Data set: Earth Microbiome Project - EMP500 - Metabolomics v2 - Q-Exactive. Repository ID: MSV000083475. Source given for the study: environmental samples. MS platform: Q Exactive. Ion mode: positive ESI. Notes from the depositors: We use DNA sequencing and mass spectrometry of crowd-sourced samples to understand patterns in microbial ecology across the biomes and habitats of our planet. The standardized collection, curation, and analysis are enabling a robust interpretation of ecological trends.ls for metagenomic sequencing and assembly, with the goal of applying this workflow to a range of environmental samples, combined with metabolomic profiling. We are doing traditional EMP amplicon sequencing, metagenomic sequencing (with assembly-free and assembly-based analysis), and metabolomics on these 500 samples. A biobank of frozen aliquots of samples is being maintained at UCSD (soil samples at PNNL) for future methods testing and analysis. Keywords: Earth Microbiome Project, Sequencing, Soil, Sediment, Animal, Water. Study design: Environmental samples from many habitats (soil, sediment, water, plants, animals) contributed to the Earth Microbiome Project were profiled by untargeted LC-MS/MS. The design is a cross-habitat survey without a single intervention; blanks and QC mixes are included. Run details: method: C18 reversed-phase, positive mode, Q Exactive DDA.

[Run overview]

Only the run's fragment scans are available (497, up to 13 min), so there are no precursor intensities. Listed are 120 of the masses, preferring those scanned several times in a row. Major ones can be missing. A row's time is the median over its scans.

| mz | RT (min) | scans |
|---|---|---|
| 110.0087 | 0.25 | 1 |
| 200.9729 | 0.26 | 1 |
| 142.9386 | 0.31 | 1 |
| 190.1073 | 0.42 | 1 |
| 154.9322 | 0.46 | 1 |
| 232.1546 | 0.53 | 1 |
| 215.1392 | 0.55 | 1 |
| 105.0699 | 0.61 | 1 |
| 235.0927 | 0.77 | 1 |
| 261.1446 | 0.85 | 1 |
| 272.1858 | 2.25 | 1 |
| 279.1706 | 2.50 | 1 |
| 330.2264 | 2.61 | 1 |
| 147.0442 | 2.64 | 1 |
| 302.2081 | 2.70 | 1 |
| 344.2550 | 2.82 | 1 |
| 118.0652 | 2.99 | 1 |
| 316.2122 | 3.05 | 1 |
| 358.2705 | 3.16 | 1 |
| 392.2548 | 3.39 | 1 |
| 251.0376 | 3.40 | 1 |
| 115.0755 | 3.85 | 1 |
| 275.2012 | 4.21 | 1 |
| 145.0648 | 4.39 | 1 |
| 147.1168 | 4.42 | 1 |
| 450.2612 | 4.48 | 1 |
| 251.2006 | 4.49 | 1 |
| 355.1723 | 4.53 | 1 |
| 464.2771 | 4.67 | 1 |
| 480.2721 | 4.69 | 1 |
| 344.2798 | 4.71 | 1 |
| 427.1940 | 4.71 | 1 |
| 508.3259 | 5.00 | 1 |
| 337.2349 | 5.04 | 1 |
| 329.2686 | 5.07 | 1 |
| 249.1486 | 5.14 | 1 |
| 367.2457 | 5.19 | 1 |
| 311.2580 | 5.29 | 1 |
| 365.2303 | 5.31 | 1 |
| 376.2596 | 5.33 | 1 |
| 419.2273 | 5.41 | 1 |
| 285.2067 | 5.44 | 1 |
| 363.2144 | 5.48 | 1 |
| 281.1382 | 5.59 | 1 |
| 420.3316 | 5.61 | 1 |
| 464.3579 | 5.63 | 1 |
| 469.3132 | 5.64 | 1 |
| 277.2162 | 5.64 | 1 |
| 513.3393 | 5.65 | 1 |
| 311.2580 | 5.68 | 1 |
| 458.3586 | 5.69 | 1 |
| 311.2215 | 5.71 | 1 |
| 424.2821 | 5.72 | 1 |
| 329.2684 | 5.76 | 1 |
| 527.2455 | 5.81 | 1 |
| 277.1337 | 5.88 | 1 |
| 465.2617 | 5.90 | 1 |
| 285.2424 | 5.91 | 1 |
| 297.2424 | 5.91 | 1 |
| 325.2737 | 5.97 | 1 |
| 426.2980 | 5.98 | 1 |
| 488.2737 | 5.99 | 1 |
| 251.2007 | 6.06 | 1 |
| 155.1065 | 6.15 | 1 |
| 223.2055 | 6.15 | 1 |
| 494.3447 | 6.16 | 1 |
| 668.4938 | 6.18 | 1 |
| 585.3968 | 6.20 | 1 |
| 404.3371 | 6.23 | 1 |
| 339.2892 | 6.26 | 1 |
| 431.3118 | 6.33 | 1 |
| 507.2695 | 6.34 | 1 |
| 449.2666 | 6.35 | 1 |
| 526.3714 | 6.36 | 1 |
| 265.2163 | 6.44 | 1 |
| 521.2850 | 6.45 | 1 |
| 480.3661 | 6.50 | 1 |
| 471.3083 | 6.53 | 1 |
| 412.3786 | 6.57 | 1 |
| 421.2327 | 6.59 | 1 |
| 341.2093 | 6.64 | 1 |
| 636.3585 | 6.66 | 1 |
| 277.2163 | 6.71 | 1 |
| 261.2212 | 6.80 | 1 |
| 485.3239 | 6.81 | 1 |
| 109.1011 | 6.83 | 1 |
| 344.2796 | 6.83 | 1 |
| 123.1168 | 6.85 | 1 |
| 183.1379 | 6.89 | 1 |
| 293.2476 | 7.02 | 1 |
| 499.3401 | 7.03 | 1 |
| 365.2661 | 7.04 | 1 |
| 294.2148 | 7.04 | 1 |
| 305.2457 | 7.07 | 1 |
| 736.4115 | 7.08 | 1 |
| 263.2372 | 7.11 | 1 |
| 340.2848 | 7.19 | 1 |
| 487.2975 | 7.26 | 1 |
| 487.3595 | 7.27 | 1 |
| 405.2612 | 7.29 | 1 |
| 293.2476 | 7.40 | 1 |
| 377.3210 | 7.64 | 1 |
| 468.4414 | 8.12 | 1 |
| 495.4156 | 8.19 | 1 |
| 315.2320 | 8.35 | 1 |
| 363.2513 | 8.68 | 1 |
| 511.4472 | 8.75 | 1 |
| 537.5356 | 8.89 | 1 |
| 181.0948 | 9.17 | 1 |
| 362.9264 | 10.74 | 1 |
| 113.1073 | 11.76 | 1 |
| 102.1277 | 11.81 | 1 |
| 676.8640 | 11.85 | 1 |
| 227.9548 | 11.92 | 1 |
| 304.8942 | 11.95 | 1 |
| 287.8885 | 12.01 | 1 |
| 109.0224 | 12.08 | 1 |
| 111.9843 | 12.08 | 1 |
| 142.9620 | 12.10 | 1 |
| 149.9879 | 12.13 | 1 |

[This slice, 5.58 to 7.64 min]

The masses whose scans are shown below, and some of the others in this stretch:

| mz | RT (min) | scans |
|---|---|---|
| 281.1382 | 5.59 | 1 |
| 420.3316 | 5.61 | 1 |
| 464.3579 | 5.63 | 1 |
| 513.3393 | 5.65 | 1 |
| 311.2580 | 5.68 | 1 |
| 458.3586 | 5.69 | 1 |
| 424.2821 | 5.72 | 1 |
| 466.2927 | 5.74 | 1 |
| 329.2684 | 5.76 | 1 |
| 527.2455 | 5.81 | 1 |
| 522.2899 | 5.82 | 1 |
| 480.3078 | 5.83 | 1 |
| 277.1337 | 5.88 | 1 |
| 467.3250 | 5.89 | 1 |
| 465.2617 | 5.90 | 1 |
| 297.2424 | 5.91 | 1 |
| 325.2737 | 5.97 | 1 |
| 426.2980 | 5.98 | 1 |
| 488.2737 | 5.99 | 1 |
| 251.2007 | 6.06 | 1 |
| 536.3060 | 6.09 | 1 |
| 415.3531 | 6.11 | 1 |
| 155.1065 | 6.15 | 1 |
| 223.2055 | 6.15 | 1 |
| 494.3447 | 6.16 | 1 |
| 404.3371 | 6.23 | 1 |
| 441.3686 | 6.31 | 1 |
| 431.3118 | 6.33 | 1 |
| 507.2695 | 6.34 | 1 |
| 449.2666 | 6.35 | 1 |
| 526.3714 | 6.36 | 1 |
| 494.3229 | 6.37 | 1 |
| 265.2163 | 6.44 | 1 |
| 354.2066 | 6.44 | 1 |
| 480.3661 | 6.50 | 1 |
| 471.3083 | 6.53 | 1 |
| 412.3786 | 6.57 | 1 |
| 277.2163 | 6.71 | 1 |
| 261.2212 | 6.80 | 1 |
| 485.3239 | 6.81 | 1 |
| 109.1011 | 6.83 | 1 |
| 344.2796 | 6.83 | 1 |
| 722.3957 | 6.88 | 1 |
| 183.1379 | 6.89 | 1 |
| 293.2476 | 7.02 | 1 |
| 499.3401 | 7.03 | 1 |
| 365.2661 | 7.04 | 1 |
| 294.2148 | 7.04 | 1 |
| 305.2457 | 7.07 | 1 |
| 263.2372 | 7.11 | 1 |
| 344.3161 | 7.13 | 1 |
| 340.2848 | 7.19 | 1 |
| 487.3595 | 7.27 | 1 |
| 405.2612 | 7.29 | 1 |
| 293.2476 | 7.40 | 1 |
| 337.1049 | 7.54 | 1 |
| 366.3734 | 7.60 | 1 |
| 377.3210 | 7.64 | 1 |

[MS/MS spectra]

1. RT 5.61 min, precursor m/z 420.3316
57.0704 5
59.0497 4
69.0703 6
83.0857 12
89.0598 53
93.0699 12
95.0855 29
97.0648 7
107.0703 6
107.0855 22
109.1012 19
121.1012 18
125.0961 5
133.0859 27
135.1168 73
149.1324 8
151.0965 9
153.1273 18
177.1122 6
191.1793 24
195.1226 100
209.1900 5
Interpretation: C22H46NO6+; most likely C22H42O6 as [M+NH4]+. No structure assigned.
Peak formulas, by exact mass:
209.1900 = C14H25O+
195.1226 = C8H19O5+
191.1793 = C14H23+
153.1273 = C10H17O+
151.0965 = C6H15O4+
149.1324 = C11H17+
135.1168 = C10H15+
125.0961 = C8H13O+
121.1012 = C9H13+
109.1012 = C8H13+
107.0855 = C8H11+
107.0703 = C4H11O3+
97.0648 = C6H9O+
95.0855 = C7H11+
93.0699 = C7H9+
83.0857 = C6H11+
69.0703 = C5H9+
57.0704 = C4H9+

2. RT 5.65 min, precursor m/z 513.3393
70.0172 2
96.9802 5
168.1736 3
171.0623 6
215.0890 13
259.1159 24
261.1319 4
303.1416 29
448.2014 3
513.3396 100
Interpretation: C26H50NaO8+; most likely C26H50O8 as [M+Na]+. No structure assigned. This ion alone may not settle the call.
Peak formulas, by exact mass:
513.3396 = C26H50NaO8+ (precursor)
303.1416 = C12H24NaO7+
261.1319 = C10H22NaO6+
259.1159 = C10H20NaO6+
215.0890 = C8H16NaO5+
171.0623 = C6H12NaO4+

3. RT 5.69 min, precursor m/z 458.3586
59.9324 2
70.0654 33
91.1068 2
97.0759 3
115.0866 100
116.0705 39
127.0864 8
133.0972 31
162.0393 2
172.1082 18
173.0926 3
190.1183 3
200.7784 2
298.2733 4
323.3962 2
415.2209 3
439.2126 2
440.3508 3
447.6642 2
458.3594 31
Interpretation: C24H48N3O5+; most likely C24H47N3O5 as [M+H]+. No structure assigned.
Possible structures for C24H47N3O5 [M+H]+ (probability):
CCCCCCCCCCCCCCC(O)CC(=O)NCC(=O)NC(CCCN)C(=O)O (in silico) 0.22
none of these 0.78
Peak formulas, by exact mass:
458.3594 = C24H48N3O5+ (precursor)
172.1082 = C7H14N3O2+
133.0972 = C5H13N2O2+
127.0864 = C6H11N2O+
116.0705 = C5H10NO2+
115.0866 = C5H11N2O+
70.0654 = C4H8N+

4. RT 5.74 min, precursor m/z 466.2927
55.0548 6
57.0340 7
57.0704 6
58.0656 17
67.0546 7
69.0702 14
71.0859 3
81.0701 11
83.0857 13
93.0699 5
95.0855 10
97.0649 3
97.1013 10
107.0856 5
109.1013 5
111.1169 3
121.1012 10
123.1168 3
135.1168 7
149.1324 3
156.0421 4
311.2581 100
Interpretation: Lipid LPE 17:1 (C22H44NO7P, [M+H]+); chains and positions are not fixed.
Peak formulas, by exact mass:
311.2581 = C19H35O3+
156.0421 = C3H11NO4P+
135.1168 = C10H15+
121.1012 = C9H13+
109.1013 = C8H13+
107.0856 = C8H11+
97.1013 = C7H13+
95.0855 = C7H11+
93.0699 = C7H9+
83.0857 = C6H11+
81.0701 = C6H9+
69.0702 = C5H9+
67.0546 = C5H7+
58.0656 = C3H8N+
57.0704 = C4H9+
57.0340 = C3H5O+
55.0548 = C4H7+

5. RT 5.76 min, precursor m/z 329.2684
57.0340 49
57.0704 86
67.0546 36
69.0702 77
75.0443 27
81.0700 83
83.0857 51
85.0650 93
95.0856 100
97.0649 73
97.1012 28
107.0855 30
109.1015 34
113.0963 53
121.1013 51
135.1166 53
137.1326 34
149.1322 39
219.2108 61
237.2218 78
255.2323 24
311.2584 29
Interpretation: C19H37O4+; most likely C19H36O4 as [M+H]+. No structure assigned.
Peak formulas, by exact mass:
311.2584 = C19H35O3+
255.2323 = C16H31O2+
237.2218 = C16H29O+
219.2108 = C16H27+
149.1322 = C11H17+
137.1326 = C10H17+
135.1166 = C10H15+
121.1013 = C9H13+
113.0963 = C7H13O+
109.1015 = C8H13+
107.0855 = C8H11+
97.1012 = C7H13+
97.0649 = C6H9O+
95.0856 = C7H11+
85.0650 = C5H9O+
83.0857 = C6H11+
81.0700 = C6H9+
75.0443 = C3H7O2+
69.0702 = C5H9+
67.0546 = C5H7+
57.0704 = C4H9+
57.0340 = C3H5O+

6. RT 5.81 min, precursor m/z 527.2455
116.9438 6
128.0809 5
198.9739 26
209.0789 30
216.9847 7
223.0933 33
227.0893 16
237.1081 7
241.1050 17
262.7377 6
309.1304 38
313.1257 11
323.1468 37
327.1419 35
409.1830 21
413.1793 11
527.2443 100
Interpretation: C24H40NaO11+; most likely C24H40O11 as [M+Na]+. No structure assigned.
Peak formulas, by exact mass:
527.2443 = C24H40NaO11+ (precursor)
413.1793 = C18H30NaO9+
409.1830 = C19H30NaO8+
327.1419 = C14H24NaO7+
323.1468 = C15H24NaO6+
313.1257 = C13H22NaO7+
309.1304 = C14H22NaO6+
241.1050 = C10H18NaO5+
227.0893 = C9H16NaO5+
223.0933 = C10H16NaO4+
209.0789 = C9H14NaO4+

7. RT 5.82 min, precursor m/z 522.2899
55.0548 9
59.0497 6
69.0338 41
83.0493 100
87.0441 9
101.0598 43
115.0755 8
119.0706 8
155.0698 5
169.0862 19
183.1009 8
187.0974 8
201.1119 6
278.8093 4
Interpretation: Appears at about the same time as scan 6, and together they fit one molecule, C24H40O11, as [M+Na]+ there and [M+NH4]+ here. So this ion is probably C24H44NO11+.
Peak formulas, by exact mass:
201.1119 = C10H17O4+
187.0974 = C9H15O4+
183.1009 = C10H15O3+
169.0862 = C9H13O3+
155.0698 = C8H11O3+
119.0706 = C5H11O3+
115.0755 = C6H11O2+
101.0598 = C5H9O2+
87.0441 = C4H7O2+
83.0493 = C5H7O+
69.0338 = C4H5O+
59.0497 = C3H7O+
55.0548 = C4H7+

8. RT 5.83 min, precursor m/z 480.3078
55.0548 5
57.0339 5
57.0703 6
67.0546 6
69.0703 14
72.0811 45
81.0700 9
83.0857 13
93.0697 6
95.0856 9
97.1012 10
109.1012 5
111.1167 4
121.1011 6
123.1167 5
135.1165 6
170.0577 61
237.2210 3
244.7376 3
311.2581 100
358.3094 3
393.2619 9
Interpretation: C23H47NO7P+; most likely C23H46NO7P as [M+H]+. No structure assigned.
Peak formulas, by exact mass:
311.2581 = C19H35O3+
170.0577 = C4H13NO4P+
135.1165 = C10H15+
123.1167 = C9H15+
121.1011 = C9H13+
109.1012 = C8H13+
97.1012 = C7H13+
95.0856 = C7H11+
93.0697 = C7H9+
83.0857 = C6H11+
81.0700 = C6H9+
72.0811 = C4H10N+
69.0703 = C5H9+
67.0546 = C5H7+
57.0703 = C4H9+
57.0339 = C3H5O+
55.0548 = C4H7+

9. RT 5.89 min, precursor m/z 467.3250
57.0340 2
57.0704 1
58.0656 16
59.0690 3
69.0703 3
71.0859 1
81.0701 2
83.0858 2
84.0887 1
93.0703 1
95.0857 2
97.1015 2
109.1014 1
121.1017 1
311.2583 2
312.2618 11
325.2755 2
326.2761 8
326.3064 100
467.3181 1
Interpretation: Neutral losses: C2H8NO4P to 326.3064. Small ions: 58.0656 C3H8N+.

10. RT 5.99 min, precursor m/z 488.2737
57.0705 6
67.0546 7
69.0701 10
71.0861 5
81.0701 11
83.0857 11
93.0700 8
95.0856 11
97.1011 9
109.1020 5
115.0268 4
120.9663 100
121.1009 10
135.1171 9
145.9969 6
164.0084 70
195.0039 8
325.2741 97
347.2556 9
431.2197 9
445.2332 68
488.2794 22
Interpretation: The ion is C22H44NNaO7P+.
Peak formulas, by exact mass:
488.2794 = C22H44NNaO7P+ (precursor)
445.2332 = C20H39NaO7P+
347.2556 = C20H36NaO3+
325.2741 = C20H37O3+
195.0039 = C3H9NaO6P+
164.0084 = C2H8NNaO4P+
145.9969 = C2H6NNaO3P+
135.1171 = C10H15+
121.1009 = C9H13+
109.1020 = C8H13+
97.1011 = C7H13+
95.0856 = C7H11+
93.0700 = C7H9+
83.0857 = C6H11+
81.0701 = C6H9+
71.0861 = C5H11+
69.0701 = C5H9+
67.0546 = C5H7+
57.0705 = C4H9+

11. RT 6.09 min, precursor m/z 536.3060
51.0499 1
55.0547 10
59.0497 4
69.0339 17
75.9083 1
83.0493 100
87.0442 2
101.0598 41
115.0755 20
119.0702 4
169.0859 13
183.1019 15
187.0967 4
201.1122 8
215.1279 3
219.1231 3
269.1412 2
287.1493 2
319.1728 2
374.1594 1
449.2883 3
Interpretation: C25H46NO11+; most likely C25H42O11 as [M+NH4]+. No structure assigned. Likely class: Carboxylic acids and derivatives.
Peak formulas, by exact mass:
201.1122 = C10H17O4+
187.0967 = C9H15O4+
183.1019 = C10H15O3+
169.0859 = C9H13O3+
119.0702 = C5H11O3+
115.0755 = C6H11O2+
101.0598 = C5H9O2+
83.0493 = C5H7O+
69.0339 = C4H5O+
55.0547 = C4H7+

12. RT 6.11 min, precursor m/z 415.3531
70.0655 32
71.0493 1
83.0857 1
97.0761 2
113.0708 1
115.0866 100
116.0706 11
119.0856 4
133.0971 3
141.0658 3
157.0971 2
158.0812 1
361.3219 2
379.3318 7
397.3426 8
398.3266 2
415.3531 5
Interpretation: C23H47N2O4+; most likely C23H46N2O4 as [M+H]+. No structure assigned.
Possible structures for C23H46N2O4 [M+H]+ (probability):
3-hydroxyoctadecanoyl ornithine, CCCCCCCCCCCCCCCC(O)CC(=O)NC(CCCN)C(=O)O 0.19
none of these 0.81
Peak formulas, by exact mass:
415.3531 = C23H47N2O4+ (precursor)
397.3426 = C23H45N2O3+
379.3318 = C23H43N2O2+
119.0856 = C9H11+
116.0706 = C5H10NO2+
115.0866 = C5H11N2O+
70.0655 = C4H8N+

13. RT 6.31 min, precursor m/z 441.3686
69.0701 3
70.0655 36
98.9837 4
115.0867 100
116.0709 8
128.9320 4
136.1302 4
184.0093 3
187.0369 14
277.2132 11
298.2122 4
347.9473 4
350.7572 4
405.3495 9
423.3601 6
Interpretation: C25H49N2O4+; most likely C25H48N2O4 as [M+H]+. No structure assigned.
Peak formulas, by exact mass:
277.2132 = C13H29N2O4+
116.0709 = C5H10NO2+
115.0867 = C5H11N2O+
70.0655 = C4H8N+

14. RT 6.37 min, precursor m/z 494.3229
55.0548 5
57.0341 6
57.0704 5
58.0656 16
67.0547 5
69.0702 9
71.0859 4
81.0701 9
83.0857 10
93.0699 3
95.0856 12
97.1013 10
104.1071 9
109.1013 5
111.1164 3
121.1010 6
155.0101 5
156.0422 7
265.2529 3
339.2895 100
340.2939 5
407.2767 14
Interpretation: Level 3: related to LPE 18:1, with +CH2 (+14.0157 Da). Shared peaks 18, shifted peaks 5. Formula C24H48NO7P, [M+H]+. The link is tentative.
Peak formulas, by exact mass:
339.2895 = C21H39O3+
265.2529 = C18H33O+
156.0422 = C3H11NO4P+
155.0101 = C3H8O5P+
121.1010 = C9H13+
111.1164 = C8H15+
109.1013 = C8H13+
97.1013 = C7H13+
95.0856 = C7H11+
93.0699 = C7H9+
83.0857 = C6H11+
81.0701 = C6H9+
71.0859 = C5H11+
69.0702 = C5H9+
67.0547 = C5H7+
57.0704 = C4H9+
57.0341 = C3H5O+
55.0548 = C4H7+

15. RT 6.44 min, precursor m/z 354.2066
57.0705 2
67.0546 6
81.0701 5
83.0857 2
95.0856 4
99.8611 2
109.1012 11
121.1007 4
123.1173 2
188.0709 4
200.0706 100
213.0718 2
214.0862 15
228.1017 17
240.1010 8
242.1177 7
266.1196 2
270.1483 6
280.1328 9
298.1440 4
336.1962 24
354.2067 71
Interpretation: The ion is C22H28NO3+.
Peak formulas, by exact mass:
354.2067 = C22H28NO3+ (precursor)
336.1962 = C22H26NO2+
280.1328 = C18H18NO2+
270.1483 = C17H20NO2+
242.1177 = C15H16NO2+
228.1017 = C14H14NO2+
214.0862 = C13H12NO2+
200.0706 = C12H10NO2+
121.1007 = C9H13+
109.1012 = C8H13+
81.0701 = C6H9+
67.0546 = C5H7+

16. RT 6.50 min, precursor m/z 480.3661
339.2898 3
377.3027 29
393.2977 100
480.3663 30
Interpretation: The ion is C26H51NNaO5+. This ion alone may not settle the call.
Peak formulas, by exact mass:
480.3663 = C26H51NNaO5+ (precursor)
393.2977 = C22H42NaO4+
377.3027 = C22H42NaO3+

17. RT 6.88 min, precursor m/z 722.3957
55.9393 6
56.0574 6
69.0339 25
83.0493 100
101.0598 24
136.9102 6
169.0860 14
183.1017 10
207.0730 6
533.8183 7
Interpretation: C34H60NO15+; most likely C34H56O15 as [M+NH4]+. No structure assigned.
Peak formulas, by exact mass:
183.1017 = C10H15O3+
169.0860 = C9H13O3+
101.0598 = C5H9O2+
83.0493 = C5H7O+
69.0339 = C4H5O+

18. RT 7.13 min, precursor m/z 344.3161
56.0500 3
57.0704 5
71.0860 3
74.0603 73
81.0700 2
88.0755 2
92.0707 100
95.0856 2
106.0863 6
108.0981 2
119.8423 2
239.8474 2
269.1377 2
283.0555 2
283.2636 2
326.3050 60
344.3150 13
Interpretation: C20H42NO3+; most likely C20H41NO3 as [M+H]+. No structure assigned.
Peak formulas, by exact mass:
344.3150 = C20H42NO3+ (precursor)
326.3050 = C20H40NO2+
106.0863 = C4H12NO2+
92.0707 = C3H10NO2+
74.0603 = C3H8NO+
57.0704 = C4H9+

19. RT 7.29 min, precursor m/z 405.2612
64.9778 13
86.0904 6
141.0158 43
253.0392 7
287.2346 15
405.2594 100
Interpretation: The ion is C22H38NaO5+.
Peak formulas, by exact mass:
405.2594 = C22H38NaO5+ (precursor)
287.2346 = C18H32NaO+
141.0158 = C4H6NaO4+

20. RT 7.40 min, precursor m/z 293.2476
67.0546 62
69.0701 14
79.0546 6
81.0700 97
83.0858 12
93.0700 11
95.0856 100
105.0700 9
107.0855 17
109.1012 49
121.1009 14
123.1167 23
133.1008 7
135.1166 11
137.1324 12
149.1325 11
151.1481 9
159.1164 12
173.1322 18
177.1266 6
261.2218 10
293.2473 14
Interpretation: A weak lead: FA 18:3 methyl ester, C19H32O2, [M+H]+.
Peak formulas, by exact mass:
293.2473 = C19H33O2+ (precursor)
261.2218 = C18H29O+
177.1266 = C12H17O+
159.1164 = C12H15+
151.1481 = C11H19+
149.1325 = C11H17+
137.1324 = C10H17+
135.1166 = C10H15+
133.1008 = C10H13+
123.1167 = C9H15+
121.1009 = C9H13+
109.1012 = C8H13+
107.0855 = C8H11+
105.0700 = C8H9+
95.0856 = C7H11+
93.0700 = C7H9+
83.0858 = C6H11+
81.0700 = C6H9+
79.0546 = C6H7+
69.0701 = C5H9+
67.0546 = C5H7+

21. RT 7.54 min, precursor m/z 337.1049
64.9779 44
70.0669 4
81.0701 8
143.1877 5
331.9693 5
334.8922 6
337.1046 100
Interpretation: Ion formula probably C18H18NaO5+. A better scan would help confirm this.

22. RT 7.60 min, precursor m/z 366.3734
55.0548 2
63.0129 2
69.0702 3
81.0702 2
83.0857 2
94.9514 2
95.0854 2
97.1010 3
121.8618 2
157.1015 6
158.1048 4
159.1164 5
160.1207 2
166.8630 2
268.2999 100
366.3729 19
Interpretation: C24H48NO+; most likely C24H47NO as [M+H]+. No structure assigned.
Peak formulas, by exact mass:
366.3729 = C24H48NO+ (precursor)
268.2999 = C18H38N+

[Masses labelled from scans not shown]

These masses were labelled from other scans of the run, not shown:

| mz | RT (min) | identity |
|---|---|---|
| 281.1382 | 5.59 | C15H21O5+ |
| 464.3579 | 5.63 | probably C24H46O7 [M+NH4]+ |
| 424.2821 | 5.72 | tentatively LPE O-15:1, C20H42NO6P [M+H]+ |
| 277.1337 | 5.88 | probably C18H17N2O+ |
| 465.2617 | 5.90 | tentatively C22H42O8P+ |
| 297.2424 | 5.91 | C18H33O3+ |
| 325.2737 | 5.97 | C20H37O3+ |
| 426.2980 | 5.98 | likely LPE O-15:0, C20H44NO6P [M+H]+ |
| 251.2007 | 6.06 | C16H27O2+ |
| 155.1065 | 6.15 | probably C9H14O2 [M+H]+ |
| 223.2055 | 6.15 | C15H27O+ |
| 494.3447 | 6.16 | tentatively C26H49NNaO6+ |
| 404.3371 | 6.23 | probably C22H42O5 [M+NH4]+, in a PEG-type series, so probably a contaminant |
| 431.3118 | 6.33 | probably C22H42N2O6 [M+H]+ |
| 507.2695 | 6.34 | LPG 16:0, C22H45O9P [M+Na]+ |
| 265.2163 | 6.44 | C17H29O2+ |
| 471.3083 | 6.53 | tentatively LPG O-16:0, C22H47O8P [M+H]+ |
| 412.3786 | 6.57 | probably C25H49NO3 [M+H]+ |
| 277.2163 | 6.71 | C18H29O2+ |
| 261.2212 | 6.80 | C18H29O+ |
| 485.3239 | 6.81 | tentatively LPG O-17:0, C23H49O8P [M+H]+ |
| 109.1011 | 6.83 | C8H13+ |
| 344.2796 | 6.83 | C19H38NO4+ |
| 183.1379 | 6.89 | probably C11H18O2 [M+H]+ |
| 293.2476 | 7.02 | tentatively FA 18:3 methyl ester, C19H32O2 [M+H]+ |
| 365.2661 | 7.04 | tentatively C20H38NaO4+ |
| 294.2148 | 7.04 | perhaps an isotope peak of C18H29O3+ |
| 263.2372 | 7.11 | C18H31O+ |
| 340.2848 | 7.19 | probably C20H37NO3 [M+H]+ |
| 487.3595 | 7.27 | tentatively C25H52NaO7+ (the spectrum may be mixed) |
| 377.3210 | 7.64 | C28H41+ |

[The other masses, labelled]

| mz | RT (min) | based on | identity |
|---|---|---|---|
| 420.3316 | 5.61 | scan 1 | probably C22H42O6 [M+NH4]+ |
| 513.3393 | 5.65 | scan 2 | probably C26H50O8 [M+Na]+ |
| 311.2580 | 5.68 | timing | probably [M+H-H2O]+ of the molecule that gives 329.2684 (C19H36O4) |
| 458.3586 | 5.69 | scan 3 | probably C24H47N3O5 [M+H]+ |
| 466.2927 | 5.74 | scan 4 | LPE 17:1, C22H44NO7P [M+H]+, often an added standard |
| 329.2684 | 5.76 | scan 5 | probably C19H36O4 [M+H]+ |
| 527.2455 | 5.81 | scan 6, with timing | probably [M+Na]+ of the molecule that gives 522.2899 (C24H40O11) |
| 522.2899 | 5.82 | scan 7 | probably C24H40O11 [M+NH4]+ |
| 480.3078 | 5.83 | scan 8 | probably C23H46NO7P [M+H]+ |
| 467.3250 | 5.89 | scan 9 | unknown |
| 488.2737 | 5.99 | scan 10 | C22H44NNaO7P+ |
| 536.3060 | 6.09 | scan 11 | probably C25H42O11 [M+NH4]+ |
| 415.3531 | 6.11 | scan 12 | probably C23H46N2O4 [M+H]+ |
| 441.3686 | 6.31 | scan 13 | probably C25H48N2O4 [M+H]+ |
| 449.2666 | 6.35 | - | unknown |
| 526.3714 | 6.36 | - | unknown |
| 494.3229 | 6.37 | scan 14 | probably C24H48NO7P [M+H]+ |
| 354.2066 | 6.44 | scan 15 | C22H28NO3+ |
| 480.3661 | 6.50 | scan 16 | probably C26H51NNaO5+ |
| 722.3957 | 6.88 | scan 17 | probably C34H56O15 [M+NH4]+ |
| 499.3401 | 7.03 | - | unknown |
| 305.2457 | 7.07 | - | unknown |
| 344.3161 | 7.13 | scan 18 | probably C20H41NO3 [M+H]+ |
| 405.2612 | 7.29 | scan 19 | C22H38NaO5+ |
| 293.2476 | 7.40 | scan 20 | tentatively FA 18:3 methyl ester, C19H32O2 [M+H]+ |
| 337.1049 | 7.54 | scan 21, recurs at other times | tentatively C18H18NaO5+ (perhaps background, or a peak's tail) |
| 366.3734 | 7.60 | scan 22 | probably C24H47NO [M+H]+ |

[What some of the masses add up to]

- At 5.76 min, 2 masses probably come from one molecule, C19H36O4: 329.2684 [M+H]+ and 311.2580 [M+H-H2O]+.
- At 5.82 min, 2 masses probably come from one molecule, C24H40O11: 522.2899 [M+NH4]+ and 527.2455 [M+Na]+.